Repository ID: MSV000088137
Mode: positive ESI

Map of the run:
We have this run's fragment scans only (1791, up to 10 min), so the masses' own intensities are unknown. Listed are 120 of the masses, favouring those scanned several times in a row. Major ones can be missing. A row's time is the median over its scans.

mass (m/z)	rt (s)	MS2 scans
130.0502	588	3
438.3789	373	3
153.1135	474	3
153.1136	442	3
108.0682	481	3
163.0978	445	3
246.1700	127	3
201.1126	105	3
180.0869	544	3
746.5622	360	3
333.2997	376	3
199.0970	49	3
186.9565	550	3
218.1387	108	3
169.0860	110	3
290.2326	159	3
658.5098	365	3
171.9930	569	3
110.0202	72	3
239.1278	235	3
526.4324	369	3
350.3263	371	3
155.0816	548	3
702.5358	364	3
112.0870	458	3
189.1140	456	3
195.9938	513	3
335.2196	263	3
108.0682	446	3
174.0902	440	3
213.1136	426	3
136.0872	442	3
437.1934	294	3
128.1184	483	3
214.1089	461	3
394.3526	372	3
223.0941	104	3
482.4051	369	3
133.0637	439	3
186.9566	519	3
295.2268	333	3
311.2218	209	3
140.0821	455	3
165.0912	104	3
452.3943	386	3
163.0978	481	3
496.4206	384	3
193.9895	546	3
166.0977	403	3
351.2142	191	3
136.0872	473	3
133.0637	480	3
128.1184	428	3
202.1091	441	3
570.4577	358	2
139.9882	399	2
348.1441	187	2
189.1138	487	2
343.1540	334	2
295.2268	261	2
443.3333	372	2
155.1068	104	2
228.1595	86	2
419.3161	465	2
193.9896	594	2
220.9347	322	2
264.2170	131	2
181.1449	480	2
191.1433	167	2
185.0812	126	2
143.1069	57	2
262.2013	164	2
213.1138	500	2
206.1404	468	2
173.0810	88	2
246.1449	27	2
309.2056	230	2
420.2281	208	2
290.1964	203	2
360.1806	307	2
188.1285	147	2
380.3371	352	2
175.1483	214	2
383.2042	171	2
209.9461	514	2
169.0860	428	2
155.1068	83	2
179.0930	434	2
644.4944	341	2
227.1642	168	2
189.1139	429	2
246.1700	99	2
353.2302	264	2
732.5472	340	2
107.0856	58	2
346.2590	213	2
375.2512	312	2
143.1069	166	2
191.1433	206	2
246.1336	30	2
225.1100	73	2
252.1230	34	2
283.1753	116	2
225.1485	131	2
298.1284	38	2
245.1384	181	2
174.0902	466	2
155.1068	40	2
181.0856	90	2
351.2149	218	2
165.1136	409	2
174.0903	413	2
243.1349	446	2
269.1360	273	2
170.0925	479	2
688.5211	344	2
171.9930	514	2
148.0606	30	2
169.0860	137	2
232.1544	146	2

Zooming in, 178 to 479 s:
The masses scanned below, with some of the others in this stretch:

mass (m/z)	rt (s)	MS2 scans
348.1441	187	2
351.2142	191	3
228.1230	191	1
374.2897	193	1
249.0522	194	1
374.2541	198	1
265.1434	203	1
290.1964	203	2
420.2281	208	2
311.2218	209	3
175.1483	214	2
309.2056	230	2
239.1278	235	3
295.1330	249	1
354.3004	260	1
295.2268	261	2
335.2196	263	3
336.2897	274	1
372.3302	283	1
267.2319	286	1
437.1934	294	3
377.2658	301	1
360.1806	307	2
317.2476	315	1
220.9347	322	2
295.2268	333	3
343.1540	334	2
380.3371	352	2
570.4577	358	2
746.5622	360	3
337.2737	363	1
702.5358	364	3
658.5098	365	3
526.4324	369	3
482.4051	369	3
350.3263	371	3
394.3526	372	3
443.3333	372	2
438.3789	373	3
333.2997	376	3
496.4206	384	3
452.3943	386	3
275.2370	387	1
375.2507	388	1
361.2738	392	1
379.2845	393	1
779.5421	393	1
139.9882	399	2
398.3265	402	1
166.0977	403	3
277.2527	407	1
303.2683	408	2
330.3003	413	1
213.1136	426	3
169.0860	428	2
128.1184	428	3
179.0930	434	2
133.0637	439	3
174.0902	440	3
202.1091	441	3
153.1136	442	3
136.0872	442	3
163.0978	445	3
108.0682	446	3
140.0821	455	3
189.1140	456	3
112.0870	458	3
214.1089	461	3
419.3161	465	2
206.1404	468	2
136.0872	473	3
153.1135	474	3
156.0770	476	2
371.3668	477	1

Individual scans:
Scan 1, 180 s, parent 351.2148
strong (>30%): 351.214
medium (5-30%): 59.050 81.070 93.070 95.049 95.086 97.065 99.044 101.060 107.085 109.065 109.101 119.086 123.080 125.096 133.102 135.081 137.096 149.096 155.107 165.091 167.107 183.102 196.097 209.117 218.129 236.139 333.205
Ion C18H32NaO5+, likely [M+Na]+ of C18H32O5; structure open. This scan alone may not settle the call. Estimated probability 0.82.
Peak assignments: 59.050: C3H7O+ | 81.070: C6H9+ | 93.070: C7H9+ | 95.049: C6H7O+ | 95.086: C7H11+ | 97.065: C6H9O+ | 99.044: C5H7O2+ | 101.060: C5H9O2+ | 107.085: C8H11+ | 109.065: C7H9O+ | 109.101: C8H13+ | 119.086: C9H11+ | 123.080: C8H11O+ | 125.096: C8H13O+ | 133.102: C10H13+ | 135.081: C9H11O+ | 137.096: C9H13O+ | 149.096: C10H13O+ | 155.107: C9H15O2+ | 165.091: C10H13O2+ | 167.107: C10H15O2+ | 183.102: C10H15O3+ | 209.117: C12H17O3+ | 333.205: C18H30NaO4+ (H2O lost) | 351.214: precursor

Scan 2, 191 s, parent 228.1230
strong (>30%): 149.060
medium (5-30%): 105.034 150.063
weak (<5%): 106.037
Likely 2-(2-Hydroxyethoxy)ethyl benzoate, O=C(OCCOCCO)c1ccccc1 (C11H14O4, [M+NH4]+). Estimated probability 0.82.
Possible structures for C11H14O4 [M+NH4]+ (probability): 2-(2-Hydroxyethoxy)ethyl benzoate, O=C(OCCOCCO)c1ccccc1 (0.82) | something else (0.18)
Peak assignments: 105.034: C7H5O+ benzoyl | 149.060: C9H9O2+

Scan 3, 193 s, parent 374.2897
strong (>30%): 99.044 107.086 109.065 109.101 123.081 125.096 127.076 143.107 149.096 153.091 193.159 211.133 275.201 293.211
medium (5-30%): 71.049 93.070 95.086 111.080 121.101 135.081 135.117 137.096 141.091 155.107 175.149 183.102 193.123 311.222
Ion C20H40NO5+, likely [M+NH4]+ of C20H36O5; structure open. This scan alone may not settle the call. Estimated probability 0.75.
Peak assignments: 71.049: C4H7O+ | 93.070: C7H9+ | 95.086: C7H11+ | 99.044: C5H7O2+ | 107.086: C8H11+ | 109.065: C7H9O+ | 109.101: C8H13+ | 111.080: C7H11O+ | 121.101: C9H13+ | 123.081: C8H11O+ | 125.096: C8H13O+ | 127.076: C7H11O2+ | 135.081: C9H11O+ | 135.117: C10H15+ | 137.096: C9H13O+ | 141.091: C8H13O2+ | 143.107: C8H15O2+ | 149.096: C10H13O+ | 153.091: C9H13O2+ | 155.107: C9H15O2+ | 175.149: C13H19+ | 183.102: C10H15O3+ | 193.123: C12H17O2+ | 193.159: C13H21O+ | 275.201: C18H27O2+ | 293.211: C18H29O3+ | 311.222: C18H31O4+

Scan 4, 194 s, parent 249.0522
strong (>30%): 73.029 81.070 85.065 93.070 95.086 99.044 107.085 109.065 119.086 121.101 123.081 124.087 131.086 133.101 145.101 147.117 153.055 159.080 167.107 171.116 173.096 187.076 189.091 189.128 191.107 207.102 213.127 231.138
Appears at about the same time as scan 2, and together they fit one molecule, C11H14O4, as [M+NH4]+ there and [M+K]+ here. That would make the ion C11H14KO4+.
Peak assignments: 73.029: C3H5O2+ | 81.070: C6H9+ | 85.065: C5H9O+ | 93.070: C7H9+ | 95.086: C7H11+ | 99.044: C5H7O2+ | 107.085: C8H11+ | 109.065: C7H9O+ | 119.086: C9H11+ | 121.101: C9H13+ | 123.081: C8H11O+ | 131.086: C10H11+ | 153.055: C8H9O3+ (C3H5KO lost) | 159.080: C11H11O+

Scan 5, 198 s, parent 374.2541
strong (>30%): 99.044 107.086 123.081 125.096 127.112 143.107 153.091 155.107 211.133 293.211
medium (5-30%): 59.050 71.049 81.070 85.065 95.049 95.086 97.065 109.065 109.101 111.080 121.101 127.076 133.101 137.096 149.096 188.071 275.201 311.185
Ion formula C19H36NO6+; adduct and structure open. Estimated probability 0.93.
Peak assignments: 59.050: C3H7O+ | 71.049: C4H7O+ | 81.070: C6H9+ | 85.065: C5H9O+ | 95.049: C6H7O+ | 95.086: C7H11+ | 97.065: C6H9O+ | 99.044: C5H7O2+ | 107.086: C8H11+ | 109.065: C7H9O+ | 109.101: C8H13+ | 111.080: C7H11O+ | 121.101: C9H13+ | 123.081: C8H11O+ | 125.096: C8H13O+ | 127.076: C7H11O2+ | 127.112: C8H15O+ | 133.101: C10H13+ | 137.096: C9H13O+ | 143.107: C8H15O2+ | 149.096: C10H13O+ | 153.091: C9H13O2+ | 155.107: C9H15O2+ | 188.071: C11H10NO2+ | 211.133: C12H19O3+ | 275.201: C18H27O2+ | 293.211: C18H29O3+ | 311.185: C17H27O5+

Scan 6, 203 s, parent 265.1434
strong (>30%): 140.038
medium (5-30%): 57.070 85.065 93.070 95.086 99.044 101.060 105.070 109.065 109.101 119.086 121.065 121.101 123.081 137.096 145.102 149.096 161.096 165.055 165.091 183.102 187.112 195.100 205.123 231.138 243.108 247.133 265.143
Ion C15H21O4+, likely [M+H]+ of C15H20O4; structure open. Estimated probability 0.72.
Peak assignments: 57.070: C4H9+ | 85.065: C5H9O+ | 93.070: C7H9+ | 95.086: C7H11+ | 99.044: C5H7O2+ | 101.060: C5H9O2+ | 105.070: C8H9+ | 109.065: C7H9O+ | 109.101: C8H13+ | 119.086: C9H11+ | 121.065: C8H9O+ | 121.101: C9H13+ | 123.081: C8H11O+ | 137.096: C9H13O+ | 145.102: C11H13+ | 149.096: C10H13O+ | 161.096: C11H13O+ | 165.055: C9H9O3+ | 165.091: C10H13O2+ | 183.102: C10H15O3+ (C5H6O lost) | 187.112: C13H15O+ (C2H6O3 lost) | 205.123: C13H17O2+ (C2H4O2 lost) | 247.133: C15H19O3+ (H2O lost) | 265.143: precursor

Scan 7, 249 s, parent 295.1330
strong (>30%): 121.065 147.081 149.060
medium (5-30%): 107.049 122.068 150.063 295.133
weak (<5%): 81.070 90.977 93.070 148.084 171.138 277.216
Ion formula C19H19O3+; adduct and structure open. Estimated probability 0.94.
Peak assignments: 107.049: C7H7O+ | 121.065: C8H9O+ | 147.081: C10H11O+ | 149.060: C9H9O2+ | 295.133: precursor

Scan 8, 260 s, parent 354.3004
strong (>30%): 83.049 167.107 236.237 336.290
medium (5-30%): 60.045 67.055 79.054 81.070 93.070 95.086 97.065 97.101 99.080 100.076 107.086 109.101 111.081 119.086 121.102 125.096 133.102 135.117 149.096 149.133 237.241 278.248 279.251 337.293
Ion C21H40NO3+, likely [M+H]+ of C21H39NO3; structure open. Estimated probability 0.85.
Peak assignments: 60.045: C2H6NO+ | 67.055: C5H7+ | 79.054: C6H7+ | 81.070: C6H9+ | 83.049: C5H7O+ | 93.070: C7H9+ | 95.086: C7H11+ | 97.065: C6H9O+ | 97.101: C7H13+ | 99.080: C6H11O+ | 100.076: C5H10NO+ | 107.086: C8H11+ | 109.101: C8H13+ | 111.081: C7H11O+ | 119.086: C9H11+ | 121.102: C9H13+ | 125.096: C8H13O+ | 133.102: C10H13+ | 135.117: C10H15+ | 149.096: C10H13O+ | 149.133: C11H17+ | 167.107: C10H15O2+ | 236.237: C16H30N+ | 278.248: C18H32NO+ (C3H8O2 lost) | 336.290: C21H38NO2+ (H2O lost)

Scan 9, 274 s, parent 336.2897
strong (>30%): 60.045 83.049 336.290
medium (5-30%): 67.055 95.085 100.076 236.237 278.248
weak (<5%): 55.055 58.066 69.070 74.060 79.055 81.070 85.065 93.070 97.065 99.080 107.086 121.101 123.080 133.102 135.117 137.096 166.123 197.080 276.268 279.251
Ion formula C21H38NO2+; adduct and structure open. Estimated probability 0.99.
Peak assignments: 55.055: C4H7+ | 58.066: C3H8N+ | 60.045: C2H6NO+ | 67.055: C5H7+ | 69.070: C5H9+ | 74.060: C3H8NO+ | 79.055: C6H7+ | 81.070: C6H9+ | 83.049: C5H7O+ | 85.065: C5H9O+ | 93.070: C7H9+ | 95.085: C7H11+ | 97.065: C6H9O+ | 99.080: C6H11O+ | 100.076: C5H10NO+ | 107.086: C8H11+ | 121.101: C9H13+ | 123.080: C8H11O+ | 133.102: C10H13+ | 135.117: C10H15+ | 137.096: C9H13O+ | 166.123: C10H16NO+ | 236.237: C16H30N+ | 276.268: C19H34N+ (C2H4O2 lost) | 278.248: C18H32NO+ (C3H6O lost) | 336.290: precursor

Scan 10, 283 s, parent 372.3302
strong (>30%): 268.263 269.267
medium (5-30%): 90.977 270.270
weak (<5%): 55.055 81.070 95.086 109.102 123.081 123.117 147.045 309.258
Best ion formula, uncertain: C21H43N2O3+. What was isolated is the M+1 isotope of that ion. Estimated probability 0.81.

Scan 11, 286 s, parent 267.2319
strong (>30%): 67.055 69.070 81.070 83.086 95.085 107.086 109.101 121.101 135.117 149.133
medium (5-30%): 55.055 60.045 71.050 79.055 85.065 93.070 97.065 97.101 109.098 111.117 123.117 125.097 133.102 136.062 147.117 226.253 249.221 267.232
Ion formula C17H31O2+; adduct and structure open. Estimated probability 0.99.
Peak assignments: 55.055: C4H7+ | 67.055: C5H7+ | 69.070: C5H9+ | 71.050: C4H7O+ | 79.055: C6H7+ | 81.070: C6H9+ | 83.086: C6H11+ | 85.065: C5H9O+ | 93.070: C7H9+ | 95.085: C7H11+ | 97.065: C6H9O+ | 97.101: C7H13+ | 107.086: C8H11+ | 109.101: C8H13+ | 111.117: C8H15+ | 121.101: C9H13+ | 123.117: C9H15+ | 125.097: C8H13O+ | 133.102: C10H13+ | 135.117: C10H15+ | 149.133: C11H17+ | 249.221: C17H29O+ (H2O lost) | 267.232: precursor

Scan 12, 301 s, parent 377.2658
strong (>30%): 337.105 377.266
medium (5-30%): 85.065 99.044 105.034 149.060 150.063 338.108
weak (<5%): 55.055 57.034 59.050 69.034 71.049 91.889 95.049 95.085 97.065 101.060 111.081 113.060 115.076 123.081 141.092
By mass alone: 99.044 C5H7O2+, 85.065 C5H9O+. Formula: undetermined. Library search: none.

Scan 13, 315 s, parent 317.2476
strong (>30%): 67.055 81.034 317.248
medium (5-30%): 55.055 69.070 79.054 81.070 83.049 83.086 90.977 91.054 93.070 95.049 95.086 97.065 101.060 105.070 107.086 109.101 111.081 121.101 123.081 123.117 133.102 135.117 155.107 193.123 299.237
Ion formula C21H33O2+; adduct and structure open. Estimated probability 0.96.
Peak assignments: 55.055: C4H7+ | 67.055: C5H7+ | 69.070: C5H9+ | 79.054: C6H7+ | 81.034: C5H5O+ | 81.070: C6H9+ | 83.049: C5H7O+ | 83.086: C6H11+ | 91.054: C7H7+ | 93.070: C7H9+ | 95.049: C6H7O+ | 95.086: C7H11+ | 97.065: C6H9O+ | 101.060: C5H9O2+ | 105.070: C8H9+ | 107.086: C8H11+ | 109.101: C8H13+ | 111.081: C7H11O+ | 121.101: C9H13+ | 123.081: C8H11O+ | 123.117: C9H15+ | 133.102: C10H13+ | 135.117: C10H15+ | 155.107: C9H15O2+ | 193.123: C12H17O2+ | 299.237: C21H31O+ (H2O lost) | 317.248: precursor

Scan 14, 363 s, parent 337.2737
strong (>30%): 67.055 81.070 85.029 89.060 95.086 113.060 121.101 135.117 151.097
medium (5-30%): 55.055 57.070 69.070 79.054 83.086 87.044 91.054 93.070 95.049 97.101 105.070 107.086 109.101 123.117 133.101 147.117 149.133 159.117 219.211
Ion formula C21H37O3+; adduct and structure open. Estimated probability 0.99.
Peak assignments: 55.055: C4H7+ | 57.070: C4H9+ | 67.055: C5H7+ | 69.070: C5H9+ | 79.054: C6H7+ | 81.070: C6H9+ | 83.086: C6H11+ | 85.029: C4H5O2+ | 87.044: C4H7O2+ | 91.054: C7H7+ | 93.070: C7H9+ | 95.049: C6H7O+ | 95.086: C7H11+ | 97.101: C7H13+ | 105.070: C8H9+ | 107.086: C8H11+ | 109.101: C8H13+ | 113.060: C6H9O2+ | 121.101: C9H13+ | 123.117: C9H15+ | 133.101: C10H13+ | 135.117: C10H15+ | 147.117: C11H15+ | 149.133: C11H17+ | 159.117: C12H15+ | 219.211: C16H27+

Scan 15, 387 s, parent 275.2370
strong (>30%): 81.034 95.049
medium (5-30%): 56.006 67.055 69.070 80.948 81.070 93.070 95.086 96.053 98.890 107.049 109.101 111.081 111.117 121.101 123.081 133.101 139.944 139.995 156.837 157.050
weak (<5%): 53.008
Ion formula C19H31O+; adduct and structure open. Estimated probability 1.00.
Possible structures for C19H30O [M+H]+ (probability): C=CCCCCCCCCCCCC=Cc1ccco1 (in silico) (0.10) | something else (0.90)
Peak assignments: 67.055: C5H7+ | 69.070: C5H9+ | 81.034: C5H5O+ | 81.070: C6H9+ | 93.070: C7H9+ | 95.049: C6H7O+ | 95.086: C7H11+ | 107.049: C7H7O+ | 109.101: C8H13+ | 111.081: C7H11O+ | 111.117: C8H15+ | 121.101: C9H13+ | 123.081: C8H11O+ | 133.101: C10H13+

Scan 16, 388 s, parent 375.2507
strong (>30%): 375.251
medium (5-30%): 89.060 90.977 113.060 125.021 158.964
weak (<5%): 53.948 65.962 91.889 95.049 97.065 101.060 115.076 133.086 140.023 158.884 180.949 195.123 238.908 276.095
Best ion formula, uncertain: C21H36NaO4+.

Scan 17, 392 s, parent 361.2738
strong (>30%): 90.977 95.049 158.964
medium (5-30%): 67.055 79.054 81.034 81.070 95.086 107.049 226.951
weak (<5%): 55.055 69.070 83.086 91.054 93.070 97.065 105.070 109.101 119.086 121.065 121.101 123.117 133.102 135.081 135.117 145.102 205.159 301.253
Ion formula C23H37O3+; adduct and structure open. Some main peaks are unassigned, so the spectrum may be mixed.

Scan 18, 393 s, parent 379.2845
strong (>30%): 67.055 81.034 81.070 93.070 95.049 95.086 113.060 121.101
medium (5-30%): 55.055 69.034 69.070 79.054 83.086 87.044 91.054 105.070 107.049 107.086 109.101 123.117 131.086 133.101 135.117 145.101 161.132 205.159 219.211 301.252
Best ion formula, uncertain: C23H39O4+. Estimated probability 0.71.
Peak assignments: 55.055: C4H7+ | 67.055: C5H7+ | 69.034: C4H5O+ | 69.070: C5H9+ | 79.054: C6H7+ | 81.034: C5H5O+ | 81.070: C6H9+ | 83.086: C6H11+ | 87.044: C4H7O2+ | 91.054: C7H7+ | 93.070: C7H9+ | 95.049: C6H7O+ | 95.086: C7H11+ | 105.070: C8H9+ | 107.049: C7H7O+ | 107.086: C8H11+ | 109.101: C8H13+ | 113.060: C6H9O2+ | 121.101: C9H13+ | 123.117: C9H15+ | 131.086: C10H11+ | 133.101: C10H13+ | 135.117: C10H15+ | 145.101: C11H13+ | 161.132: C12H17+ | 205.159: C14H21O+ | 219.211: C16H27+ | 301.252: C21H33O+ (C2H6O3 lost)

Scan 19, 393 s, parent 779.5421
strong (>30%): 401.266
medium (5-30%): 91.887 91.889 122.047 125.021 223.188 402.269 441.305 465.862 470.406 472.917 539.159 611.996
Best ion formula, uncertain: C46H76NaO8+. This ion alone may not settle the call. Estimated probability 0.64.
Peak assignments: 125.021: C4H6NaO3+ | 401.266: C23H38NaO4+

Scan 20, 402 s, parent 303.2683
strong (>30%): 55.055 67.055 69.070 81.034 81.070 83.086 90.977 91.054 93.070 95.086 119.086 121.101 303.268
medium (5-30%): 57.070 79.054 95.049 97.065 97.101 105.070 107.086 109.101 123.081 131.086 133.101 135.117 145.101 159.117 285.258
Ion formula C21H35O+; adduct and structure open. Estimated probability 1.00.
Peak assignments: 55.055: C4H7+ | 57.070: C4H9+ | 67.055: C5H7+ | 69.070: C5H9+ | 79.054: C6H7+ | 81.034: C5H5O+ | 81.070: C6H9+ | 83.086: C6H11+ | 91.054: C7H7+ | 93.070: C7H9+ | 95.049: C6H7O+ | 95.086: C7H11+ | 97.065: C6H9O+ | 97.101: C7H13+ | 105.070: C8H9+ | 107.086: C8H11+ | 109.101: C8H13+ | 119.086: C9H11+ | 121.101: C9H13+ | 123.081: C8H11O+ | 131.086: C10H11+ | 133.101: C10H13+ | 135.117: C10H15+ | 145.101: C11H13+ | 159.117: C12H15+ | 285.258: C21H33+ (H2O lost) | 303.268: precursor

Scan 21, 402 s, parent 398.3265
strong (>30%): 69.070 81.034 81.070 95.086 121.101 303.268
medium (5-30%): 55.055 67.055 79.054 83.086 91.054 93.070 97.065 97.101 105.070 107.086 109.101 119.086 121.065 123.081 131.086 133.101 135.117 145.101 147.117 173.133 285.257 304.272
Ion formula C23H44NO4+; adduct and structure open. Estimated probability 1.00.
Peak assignments: 55.055: C4H7+ | 67.055: C5H7+ | 69.070: C5H9+ | 79.054: C6H7+ | 81.034: C5H5O+ | 81.070: C6H9+ | 83.086: C6H11+ | 91.054: C7H7+ | 93.070: C7H9+ | 95.086: C7H11+ | 97.065: C6H9O+ | 97.101: C7H13+ | 105.070: C8H9+ | 107.086: C8H11+ | 109.101: C8H13+ | 119.086: C9H11+ | 121.065: C8H9O+ | 121.101: C9H13+ | 123.081: C8H11O+ | 131.086: C10H11+ | 133.101: C10H13+ | 135.117: C10H15+ | 145.101: C11H13+ | 147.117: C11H15+ | 173.133: C13H17+ | 285.257: C21H33+ | 303.268: C21H35O+

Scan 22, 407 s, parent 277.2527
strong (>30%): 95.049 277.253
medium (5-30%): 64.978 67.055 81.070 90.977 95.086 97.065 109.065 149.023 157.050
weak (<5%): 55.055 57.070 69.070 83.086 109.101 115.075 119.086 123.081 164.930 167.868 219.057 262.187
Ion formula C19H33O+; adduct and structure open. Estimated probability 1.00.
Possible structures (probability): 1-(furan-2-yl)pentadecan-1-ol, CCCCCCCCCCCCCCC(O)c1ccco1 as [M+H-H2O]+ (0.08) | 2-[(E)-pentadec-1-enyl]furan, CCCCCCCCCCCCCC=Cc1ccco1 as [M+H]+ (0.06) | something else (0.86)
Peak assignments: 55.055: C4H7+ | 67.055: C5H7+ | 81.070: C6H9+ | 83.086: C6H11+ | 95.049: C6H7O+ | 95.086: C7H11+ | 97.065: C6H9O+ | 109.065: C7H9O+ | 123.081: C8H11O+ | 277.253: precursor

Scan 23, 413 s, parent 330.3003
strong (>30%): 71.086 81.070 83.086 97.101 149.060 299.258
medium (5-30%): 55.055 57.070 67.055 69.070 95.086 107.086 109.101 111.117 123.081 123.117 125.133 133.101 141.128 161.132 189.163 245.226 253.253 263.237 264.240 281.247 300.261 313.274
Ion formula C19H40NO3+; adduct and structure open. Estimated probability 1.00.
Peak assignments: 55.055: C4H7+ | 57.070: C4H9+ | 67.055: C5H7+ | 69.070: C5H9+ | 71.086: C5H11+ | 81.070: C6H9+ | 83.086: C6H11+ | 95.086: C7H11+ | 97.101: C7H13+ | 107.086: C8H11+ | 109.101: C8H13+ | 111.117: C8H15+ | 123.081: C8H11O+ | 123.117: C9H15+ | 125.133: C9H17+ | 133.101: C10H13+ | 141.128: C9H17O+ | 161.132: C12H17+ | 245.226: C18H29+ | 253.253: C17H33O+ (C2H7NO2 lost) | 263.237: C18H31O+ | 281.247: C18H33O2+ | 299.258: C18H35O3+ (CH5N lost) | 313.274: C19H37O3+ (NH3 lost)

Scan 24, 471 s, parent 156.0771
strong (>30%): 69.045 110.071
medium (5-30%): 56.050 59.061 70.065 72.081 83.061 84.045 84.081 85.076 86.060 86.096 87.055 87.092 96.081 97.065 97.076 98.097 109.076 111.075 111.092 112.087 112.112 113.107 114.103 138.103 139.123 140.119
[M+H]+ of C6H9N3O2; best candidate, uncertain: histidine, NC(Cc1c[nH]cn1)C(=O)O. Estimated probability 0.62.
Possible structures for C6H9N3O2 [M+H]+ (probability): histidine, NC(Cc1c[nH]cn1)C(=O)O (0.62) | something else (0.38)
Peak assignments: 56.050: C3H6N+ | 59.061: C2H7N2+ (C4H3NO2 lost) | 69.045: C3H5N2+ (C3H5NO2 lost) | 70.065: C4H8N+ (C2H2N2O2 lost) | 72.081: C4H10N+ (C2N2O2 lost) | 83.061: C4H7N2+ (C2H3NO2 lost) | 84.045: C4H6NO+ (C2H4N2O lost) | 84.081: C5H10N+ (CN2O2 lost) | 85.076: C4H9N2+ (C2HNO2 lost) | 86.060: C4H8NO+ (C2H2N2O lost) | 87.055: C3H7N2O+ (C3H3NO lost) | 97.076: C5H9N2+ (CHNO2 lost) | 110.071: C5H8N3+ (CH2O2 lost) | 112.087: C5H10N3+ (CO2 lost)

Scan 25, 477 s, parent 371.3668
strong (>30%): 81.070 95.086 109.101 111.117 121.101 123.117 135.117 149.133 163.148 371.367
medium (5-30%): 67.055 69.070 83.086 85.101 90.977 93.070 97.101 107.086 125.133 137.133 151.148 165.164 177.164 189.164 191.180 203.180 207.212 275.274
Ion formula C27H47+; adduct and structure open. Estimated probability 1.00. Class: Steroids and steroid derivatives.
Peak assignments: 67.055: C5H7+ | 69.070: C5H9+ | 81.070: C6H9+ | 83.086: C6H11+ | 85.101: C6H13+ | 93.070: C7H9+ | 95.086: C7H11+ | 97.101: C7H13+ | 107.086: C8H11+ | 109.101: C8H13+ | 111.117: C8H15+ | 121.101: C9H13+ | 123.117: C9H15+ | 125.133: C9H17+ | 135.117: C10H15+ | 137.133: C10H17+ | 149.133: C11H17+ | 151.148: C11H19+ | 163.148: C12H19+ | 165.164: C12H21+ | 177.164: C13H21+ | 189.164: C14H21+ | 191.180: C14H23+ | 203.180: C15H23+ | 207.212: C15H27+ | 275.274: C20H35+ (C7H12 lost) | 371.367: precursor

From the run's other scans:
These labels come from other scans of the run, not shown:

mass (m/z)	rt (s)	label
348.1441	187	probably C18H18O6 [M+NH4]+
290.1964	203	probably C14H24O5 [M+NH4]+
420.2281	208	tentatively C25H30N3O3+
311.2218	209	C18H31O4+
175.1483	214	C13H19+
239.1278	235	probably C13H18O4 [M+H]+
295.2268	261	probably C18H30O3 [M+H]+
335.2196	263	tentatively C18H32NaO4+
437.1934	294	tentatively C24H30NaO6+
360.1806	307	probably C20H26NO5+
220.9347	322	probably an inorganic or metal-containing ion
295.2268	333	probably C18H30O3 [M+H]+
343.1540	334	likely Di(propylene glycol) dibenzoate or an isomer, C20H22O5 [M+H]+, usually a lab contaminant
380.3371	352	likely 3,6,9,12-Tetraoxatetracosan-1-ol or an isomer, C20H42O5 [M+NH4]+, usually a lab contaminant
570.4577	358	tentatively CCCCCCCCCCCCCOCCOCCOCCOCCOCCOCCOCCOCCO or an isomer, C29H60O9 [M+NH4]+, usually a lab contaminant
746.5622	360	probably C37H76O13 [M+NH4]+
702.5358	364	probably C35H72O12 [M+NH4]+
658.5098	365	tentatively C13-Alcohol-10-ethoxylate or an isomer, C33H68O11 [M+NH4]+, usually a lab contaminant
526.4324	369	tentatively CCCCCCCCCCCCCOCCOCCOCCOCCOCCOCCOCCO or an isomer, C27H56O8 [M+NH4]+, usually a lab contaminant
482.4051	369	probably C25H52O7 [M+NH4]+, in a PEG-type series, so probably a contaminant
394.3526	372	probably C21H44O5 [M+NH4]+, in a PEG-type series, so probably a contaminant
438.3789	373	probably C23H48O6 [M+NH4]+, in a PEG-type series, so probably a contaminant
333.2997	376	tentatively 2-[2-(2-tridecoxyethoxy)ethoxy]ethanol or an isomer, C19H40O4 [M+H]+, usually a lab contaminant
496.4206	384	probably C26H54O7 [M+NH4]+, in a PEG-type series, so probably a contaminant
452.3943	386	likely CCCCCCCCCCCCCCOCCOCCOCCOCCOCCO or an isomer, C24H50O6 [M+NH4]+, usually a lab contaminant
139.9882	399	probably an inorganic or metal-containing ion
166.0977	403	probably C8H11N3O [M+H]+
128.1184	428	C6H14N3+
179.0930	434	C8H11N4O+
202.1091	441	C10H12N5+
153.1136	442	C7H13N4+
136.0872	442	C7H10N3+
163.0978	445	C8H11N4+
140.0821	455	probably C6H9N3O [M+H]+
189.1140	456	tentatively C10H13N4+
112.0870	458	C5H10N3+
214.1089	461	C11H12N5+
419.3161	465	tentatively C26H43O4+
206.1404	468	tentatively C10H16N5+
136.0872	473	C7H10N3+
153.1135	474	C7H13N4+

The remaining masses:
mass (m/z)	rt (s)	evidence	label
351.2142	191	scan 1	probably C18H32O5 [M+Na]+
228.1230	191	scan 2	likely 2-(2-Hydroxyethoxy)ethyl benzoate, C11H14O4 [M+NH4]+, usually a lab contaminant
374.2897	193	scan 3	probably C20H36O5 [M+NH4]+
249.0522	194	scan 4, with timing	probably [M+K]+ of the molecule that gives 228.1230 (likely 2-(2-Hydroxyethoxy)ethyl benzoate), usually a lab contaminant
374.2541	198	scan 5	C19H36NO6+
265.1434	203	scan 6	probably C15H20O4 [M+H]+
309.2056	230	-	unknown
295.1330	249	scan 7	C19H19O3+
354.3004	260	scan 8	probably C21H39NO3 [M+H]+
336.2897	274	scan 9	C21H38NO2+
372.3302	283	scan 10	perhaps an isotope peak of C21H43N2O3+
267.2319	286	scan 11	C17H31O2+
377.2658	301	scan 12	unknown
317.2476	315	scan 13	C21H33O2+
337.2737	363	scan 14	C21H37O3+
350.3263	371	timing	probably [M+NH4]+ of the molecule that gives 333.2997 (tentatively 2-[2-(2-tridecoxyethoxy)ethoxy]ethanol or an isomer), usually a lab contaminant
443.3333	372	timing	probably [M+Na]+ of the molecule that gives 438.3789 (C23H48O6), in a PEG-type series, so probably a contaminant
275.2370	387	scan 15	C19H31O+
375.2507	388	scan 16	tentatively C21H36NaO4+
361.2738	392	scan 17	probably C23H37O3+ (the spectrum may be mixed)
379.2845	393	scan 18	tentatively C23H39O4+
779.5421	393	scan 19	tentatively C46H76NaO8+
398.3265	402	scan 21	C23H44NO4+
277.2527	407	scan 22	C19H33O+
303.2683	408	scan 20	C21H35O+
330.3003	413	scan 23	C19H40NO3+
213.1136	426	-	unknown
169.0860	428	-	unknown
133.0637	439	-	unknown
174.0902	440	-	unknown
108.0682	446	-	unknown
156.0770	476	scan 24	tentatively histidine, C6H9N3O2 [M+H]+
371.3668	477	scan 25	C27H47+

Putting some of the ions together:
- At 191 s, 2 masses probably come from one molecule, likely 2-(2-Hydroxyethoxy)ethyl benzoate (C11H14O4), usually a lab contaminant: 228.1230 [M+NH4]+ and 249.0522 [M+K]+.
- At 373 s, 2 masses probably come from one molecule, C23H48O6, in a PEG-type series, so probably a contaminant: 438.3789 [M+NH4]+ and 443.3333 [M+Na]+.
- At 376 s, 2 masses probably come from one molecule, tentatively 2-[2-(2-tridecoxyethoxy)ethoxy]ethanol or an isomer (C19H40O4), usually a lab contaminant: 333.2997 [M+H]+ and 350.3263 [M+NH4]+.